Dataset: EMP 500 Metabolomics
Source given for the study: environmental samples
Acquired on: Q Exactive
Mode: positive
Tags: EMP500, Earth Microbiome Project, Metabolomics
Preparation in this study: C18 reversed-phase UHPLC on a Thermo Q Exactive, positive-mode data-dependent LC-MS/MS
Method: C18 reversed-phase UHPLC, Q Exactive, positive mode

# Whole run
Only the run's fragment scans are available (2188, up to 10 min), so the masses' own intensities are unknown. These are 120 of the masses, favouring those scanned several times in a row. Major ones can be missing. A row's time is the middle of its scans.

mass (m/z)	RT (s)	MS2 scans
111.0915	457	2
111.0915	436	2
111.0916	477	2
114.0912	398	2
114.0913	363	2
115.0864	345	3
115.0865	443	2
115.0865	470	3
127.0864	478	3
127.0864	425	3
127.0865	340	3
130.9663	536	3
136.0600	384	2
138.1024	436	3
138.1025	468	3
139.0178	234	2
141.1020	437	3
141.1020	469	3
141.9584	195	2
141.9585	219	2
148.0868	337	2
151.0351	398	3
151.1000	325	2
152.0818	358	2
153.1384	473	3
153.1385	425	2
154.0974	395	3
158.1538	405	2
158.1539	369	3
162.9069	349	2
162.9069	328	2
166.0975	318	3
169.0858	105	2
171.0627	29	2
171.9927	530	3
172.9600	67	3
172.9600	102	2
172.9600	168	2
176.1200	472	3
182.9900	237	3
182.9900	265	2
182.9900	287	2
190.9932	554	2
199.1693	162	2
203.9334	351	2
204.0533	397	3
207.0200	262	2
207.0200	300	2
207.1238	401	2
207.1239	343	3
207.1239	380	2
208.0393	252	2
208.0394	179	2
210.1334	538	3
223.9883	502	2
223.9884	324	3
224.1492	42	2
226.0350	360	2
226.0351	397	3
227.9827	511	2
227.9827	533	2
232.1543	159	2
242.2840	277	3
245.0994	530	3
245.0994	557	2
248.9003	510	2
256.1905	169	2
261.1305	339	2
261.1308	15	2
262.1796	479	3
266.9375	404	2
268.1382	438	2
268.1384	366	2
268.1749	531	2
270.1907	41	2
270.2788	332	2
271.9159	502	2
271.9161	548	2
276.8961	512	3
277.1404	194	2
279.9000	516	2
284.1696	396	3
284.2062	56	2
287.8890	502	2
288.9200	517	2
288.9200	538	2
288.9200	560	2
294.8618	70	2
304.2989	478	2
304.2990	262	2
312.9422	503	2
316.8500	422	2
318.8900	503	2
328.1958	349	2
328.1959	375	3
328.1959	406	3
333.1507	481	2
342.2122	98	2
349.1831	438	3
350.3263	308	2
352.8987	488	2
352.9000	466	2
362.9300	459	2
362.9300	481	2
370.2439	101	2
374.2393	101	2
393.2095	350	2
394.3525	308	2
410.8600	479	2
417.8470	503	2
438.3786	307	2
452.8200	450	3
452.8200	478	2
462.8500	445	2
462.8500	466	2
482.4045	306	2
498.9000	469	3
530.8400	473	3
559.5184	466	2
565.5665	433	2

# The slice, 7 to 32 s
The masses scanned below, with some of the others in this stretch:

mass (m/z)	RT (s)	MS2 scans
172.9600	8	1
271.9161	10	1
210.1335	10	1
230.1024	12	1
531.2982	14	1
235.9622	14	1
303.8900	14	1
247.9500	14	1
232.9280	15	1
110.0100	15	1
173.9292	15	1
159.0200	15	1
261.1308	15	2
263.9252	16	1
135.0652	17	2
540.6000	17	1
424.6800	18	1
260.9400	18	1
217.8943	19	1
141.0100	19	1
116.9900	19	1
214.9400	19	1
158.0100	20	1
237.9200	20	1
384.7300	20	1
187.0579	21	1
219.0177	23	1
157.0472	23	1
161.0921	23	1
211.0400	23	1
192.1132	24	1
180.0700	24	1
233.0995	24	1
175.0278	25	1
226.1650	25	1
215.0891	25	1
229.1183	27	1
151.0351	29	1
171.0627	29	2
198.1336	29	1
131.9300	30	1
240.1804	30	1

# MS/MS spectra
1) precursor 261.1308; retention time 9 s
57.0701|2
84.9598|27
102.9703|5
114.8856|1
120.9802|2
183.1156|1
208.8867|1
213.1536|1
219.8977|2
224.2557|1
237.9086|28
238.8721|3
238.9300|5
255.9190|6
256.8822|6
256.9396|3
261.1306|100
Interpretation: Likely inorganic or metal-containing ion. (p = 0.80)

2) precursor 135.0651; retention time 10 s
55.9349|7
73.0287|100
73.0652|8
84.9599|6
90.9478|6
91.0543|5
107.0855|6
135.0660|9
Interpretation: Likely formula C5H10O4 ([M+H]+, ion C5H11O4+). (p = 0.78).
Fragment ions: 73.0287 = C3H5O2+ (loss of C2H6O2); 73.0652 = C4H9O+ (loss of CH2O3); 135.0660 = C5H11O4+ (precursor)

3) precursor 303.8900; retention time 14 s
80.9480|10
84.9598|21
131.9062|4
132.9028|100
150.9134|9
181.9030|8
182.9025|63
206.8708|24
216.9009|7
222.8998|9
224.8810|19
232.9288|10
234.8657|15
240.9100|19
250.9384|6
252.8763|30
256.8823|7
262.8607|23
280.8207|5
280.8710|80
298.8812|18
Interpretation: Likely inorganic or metal-containing ion. (p = 0.65)

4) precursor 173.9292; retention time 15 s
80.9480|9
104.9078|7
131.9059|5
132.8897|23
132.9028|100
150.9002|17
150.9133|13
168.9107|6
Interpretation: Likely inorganic or metal-containing ion. (p = 0.65)

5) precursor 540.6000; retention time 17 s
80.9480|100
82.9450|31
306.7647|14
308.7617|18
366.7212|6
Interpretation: Likely inorganic or metal-containing ion. (p = 0.80)

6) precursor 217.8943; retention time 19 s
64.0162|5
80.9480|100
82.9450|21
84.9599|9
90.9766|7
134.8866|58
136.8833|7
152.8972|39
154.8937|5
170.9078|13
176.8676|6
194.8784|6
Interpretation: Likely inorganic or metal-containing ion. (p = 0.65)

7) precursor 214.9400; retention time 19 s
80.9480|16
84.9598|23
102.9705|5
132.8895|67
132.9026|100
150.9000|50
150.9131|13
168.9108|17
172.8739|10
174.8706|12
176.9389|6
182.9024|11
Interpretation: Likely inorganic or metal-containing ion. (p = 0.65)

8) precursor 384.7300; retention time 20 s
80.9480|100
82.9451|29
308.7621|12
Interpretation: Likely inorganic or metal-containing ion. (p = 0.80)

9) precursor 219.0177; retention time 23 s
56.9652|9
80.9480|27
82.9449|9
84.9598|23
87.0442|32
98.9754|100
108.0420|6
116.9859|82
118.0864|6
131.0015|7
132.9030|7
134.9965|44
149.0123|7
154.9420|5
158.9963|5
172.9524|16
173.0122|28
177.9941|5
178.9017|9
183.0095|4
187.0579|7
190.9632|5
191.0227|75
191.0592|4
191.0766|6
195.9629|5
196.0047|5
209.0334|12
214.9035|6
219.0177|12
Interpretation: Neutral losses: CO to 191.0227, CH2O2 to 173.0122. Ranked ion formulas (unconfirmed): C4H13O6P2+, score 0.57. Top candidate: [M+H]+ of C4H12O6P2. Assuming C4H13O6P2+: assigned product ions: 191.0227 C3H13O5P2+, 173.0122 C3H11O4P2+, 158.9963 C2H9O4P2+, 149.0123 CH11O4P2+, 134.9965 H9O4P2+, 131.0015 CH9O3P2+, 116.9859 H7O3P2+, 87.0442 C4H7O2+. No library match.

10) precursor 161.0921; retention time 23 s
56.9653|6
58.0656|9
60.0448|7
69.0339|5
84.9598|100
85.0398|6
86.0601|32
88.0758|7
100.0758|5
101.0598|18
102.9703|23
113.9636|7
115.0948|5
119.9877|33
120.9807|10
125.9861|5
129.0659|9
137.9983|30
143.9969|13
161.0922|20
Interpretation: Likely formula C6H12N2O3 ([M+H]+, ion C6H13N2O3+). Some main peaks are unassigned, so the spectrum may be mixed.

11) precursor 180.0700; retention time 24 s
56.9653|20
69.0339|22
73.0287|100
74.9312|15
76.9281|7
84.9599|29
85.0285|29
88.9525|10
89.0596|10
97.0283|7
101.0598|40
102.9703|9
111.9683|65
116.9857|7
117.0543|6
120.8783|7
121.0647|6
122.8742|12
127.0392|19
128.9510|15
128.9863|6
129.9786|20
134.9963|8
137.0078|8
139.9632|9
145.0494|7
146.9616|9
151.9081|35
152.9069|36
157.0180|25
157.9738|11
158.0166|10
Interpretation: Small ions: 117.0543 C5H9O3+, 101.0598 C5H9O2+, 89.0596 C4H9O2+, 73.0287 C3H5O2+. Formula: undetermined. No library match.

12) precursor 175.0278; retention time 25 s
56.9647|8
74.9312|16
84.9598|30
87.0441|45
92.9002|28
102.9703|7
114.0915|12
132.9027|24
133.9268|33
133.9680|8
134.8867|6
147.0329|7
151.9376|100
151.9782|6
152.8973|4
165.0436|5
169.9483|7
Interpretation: Likely inorganic or metal-containing ion. (p = 0.65)

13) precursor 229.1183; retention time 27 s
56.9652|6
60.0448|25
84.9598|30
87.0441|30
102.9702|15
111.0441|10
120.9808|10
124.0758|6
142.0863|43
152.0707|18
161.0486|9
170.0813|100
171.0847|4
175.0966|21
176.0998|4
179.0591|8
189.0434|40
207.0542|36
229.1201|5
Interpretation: Tentative composition C10H17N2O4+. (p = 0.79).
Fragment ions: 60.0448 = C2H6NO+; 87.0441 = C4H7O2+; 111.0441 = C6H7O2+; 124.0758 = C7H10NO+; 142.0863 = C7H12NO2+ (loss of C3H5NO2); 152.0707 = C8H10NO2+ (loss of C2H7NO2); 170.0813 = C8H12NO3+ (loss of C2H5NO); 175.0966 = C8H15O4+ (loss of C2H2N2); 229.1201 = C10H17N2O4+ (precursor)

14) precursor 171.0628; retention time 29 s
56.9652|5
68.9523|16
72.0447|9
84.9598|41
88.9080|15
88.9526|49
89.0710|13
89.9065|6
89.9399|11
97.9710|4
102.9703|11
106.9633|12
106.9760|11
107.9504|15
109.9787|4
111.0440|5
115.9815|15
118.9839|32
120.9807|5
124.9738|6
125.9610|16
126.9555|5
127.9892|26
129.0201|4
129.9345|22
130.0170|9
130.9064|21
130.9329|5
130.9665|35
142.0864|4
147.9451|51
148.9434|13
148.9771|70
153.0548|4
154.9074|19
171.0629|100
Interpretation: Tentative composition C6H12NaO4+. Another ion of the same compound would help confirm this. Some main peaks are unassigned, so the spectrum may be mixed.

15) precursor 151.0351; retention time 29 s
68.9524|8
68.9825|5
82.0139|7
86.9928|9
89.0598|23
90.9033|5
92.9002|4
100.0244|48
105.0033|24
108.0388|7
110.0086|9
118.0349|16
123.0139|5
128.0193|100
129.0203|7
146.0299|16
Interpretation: Reads as magnesium adduct ion (MgC5H7N2O2+). (p = 0.79)

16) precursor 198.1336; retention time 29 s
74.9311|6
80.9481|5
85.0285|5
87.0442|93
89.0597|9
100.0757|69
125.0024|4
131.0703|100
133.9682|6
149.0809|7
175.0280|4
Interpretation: Tentative composition C7H20NO5+. (p = 0.79).
Fragment ions: 85.0285 = C4H5O2+; 87.0442 = C4H7O2+; 89.0597 = C4H9O2+; 131.0703 = C6H11O3+; 149.0809 = C6H13O4+

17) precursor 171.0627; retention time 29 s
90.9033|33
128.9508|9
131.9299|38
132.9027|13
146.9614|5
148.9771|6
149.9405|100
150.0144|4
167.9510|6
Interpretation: Tentative composition C6H12NaO4+. Another ion of the same compound would help confirm this. Some main peaks are unassigned, so the spectrum may be mixed.

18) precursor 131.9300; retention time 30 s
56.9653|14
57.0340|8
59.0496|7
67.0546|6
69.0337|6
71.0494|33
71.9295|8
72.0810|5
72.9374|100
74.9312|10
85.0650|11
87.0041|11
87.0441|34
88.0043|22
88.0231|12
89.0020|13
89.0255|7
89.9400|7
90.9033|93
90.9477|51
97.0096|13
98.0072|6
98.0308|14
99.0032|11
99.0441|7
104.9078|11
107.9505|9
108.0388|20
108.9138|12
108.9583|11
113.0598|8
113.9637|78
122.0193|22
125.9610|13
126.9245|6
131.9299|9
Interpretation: Reads as iron adduct ion (FeC2H3NCl+). A better scan would help confirm this. (p = 0.95)

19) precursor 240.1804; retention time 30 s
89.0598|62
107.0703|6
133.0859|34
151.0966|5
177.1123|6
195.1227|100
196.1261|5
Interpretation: [M+NH4]+ of C10H22O5, probably 3,6,9,12-Tetraoxatetradecan-1-ol, CCOCCOCCOCCOCCO. (p = 0.73). Likely class: Organooxygen compounds.
Possible structures for C10H22O5 [M+NH4]+ (probability): 3,6,9,12-Tetraoxatetradecan-1-ol, CCOCCOCCOCCOCCO (0.73); something else (0.27)
Fragment ions: 89.0598 = C4H9O2+; 107.0703 = C4H11O3+; 151.0966 = C6H15O4+ (loss of C4H11NO); 177.1123 = C8H17O4+; 195.1227 = C8H19O5+ (loss of C2H7N)

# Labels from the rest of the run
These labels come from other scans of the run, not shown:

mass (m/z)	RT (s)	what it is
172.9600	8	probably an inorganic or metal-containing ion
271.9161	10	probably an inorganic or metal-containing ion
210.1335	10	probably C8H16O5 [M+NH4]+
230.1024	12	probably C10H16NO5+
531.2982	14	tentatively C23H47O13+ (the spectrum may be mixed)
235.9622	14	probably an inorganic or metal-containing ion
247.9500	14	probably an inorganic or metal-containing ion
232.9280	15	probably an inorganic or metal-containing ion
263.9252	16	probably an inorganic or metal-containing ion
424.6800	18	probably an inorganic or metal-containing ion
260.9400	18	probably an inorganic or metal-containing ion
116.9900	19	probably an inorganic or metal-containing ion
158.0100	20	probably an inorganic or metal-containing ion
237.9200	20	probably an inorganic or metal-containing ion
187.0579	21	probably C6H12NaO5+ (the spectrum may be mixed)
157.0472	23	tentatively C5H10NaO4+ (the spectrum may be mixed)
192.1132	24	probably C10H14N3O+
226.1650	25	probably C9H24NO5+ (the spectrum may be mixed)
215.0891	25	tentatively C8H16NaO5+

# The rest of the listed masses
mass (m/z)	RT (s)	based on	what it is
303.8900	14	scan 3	probably an inorganic or metal-containing ion
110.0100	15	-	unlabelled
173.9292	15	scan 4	probably an inorganic or metal-containing ion
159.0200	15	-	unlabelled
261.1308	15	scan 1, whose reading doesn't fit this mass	unlabelled
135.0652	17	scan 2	probably C5H10O4 [M+H]+
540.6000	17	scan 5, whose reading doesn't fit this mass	unlabelled
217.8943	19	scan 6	probably an inorganic or metal-containing ion
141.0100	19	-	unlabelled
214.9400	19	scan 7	probably an inorganic or metal-containing ion
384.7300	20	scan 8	probably an inorganic or metal-containing ion
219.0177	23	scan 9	unlabelled
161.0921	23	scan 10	probably C6H12N2O3 [M+H]+ (the spectrum may be mixed)
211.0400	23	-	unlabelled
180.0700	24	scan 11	unlabelled
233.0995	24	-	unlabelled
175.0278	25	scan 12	probably an inorganic or metal-containing ion
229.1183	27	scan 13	tentatively C10H17N2O4+
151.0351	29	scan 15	probably a magnesium adduct ion
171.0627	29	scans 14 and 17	tentatively C6H12NaO4+ (the spectrum may be mixed)
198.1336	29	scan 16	tentatively C7H20NO5+
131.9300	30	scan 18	probably an iron adduct ion
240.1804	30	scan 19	likely 3,6,9,12-Tetraoxatetradecan-1-ol, C10H22O5 [M+NH4]+, usually a lab contaminant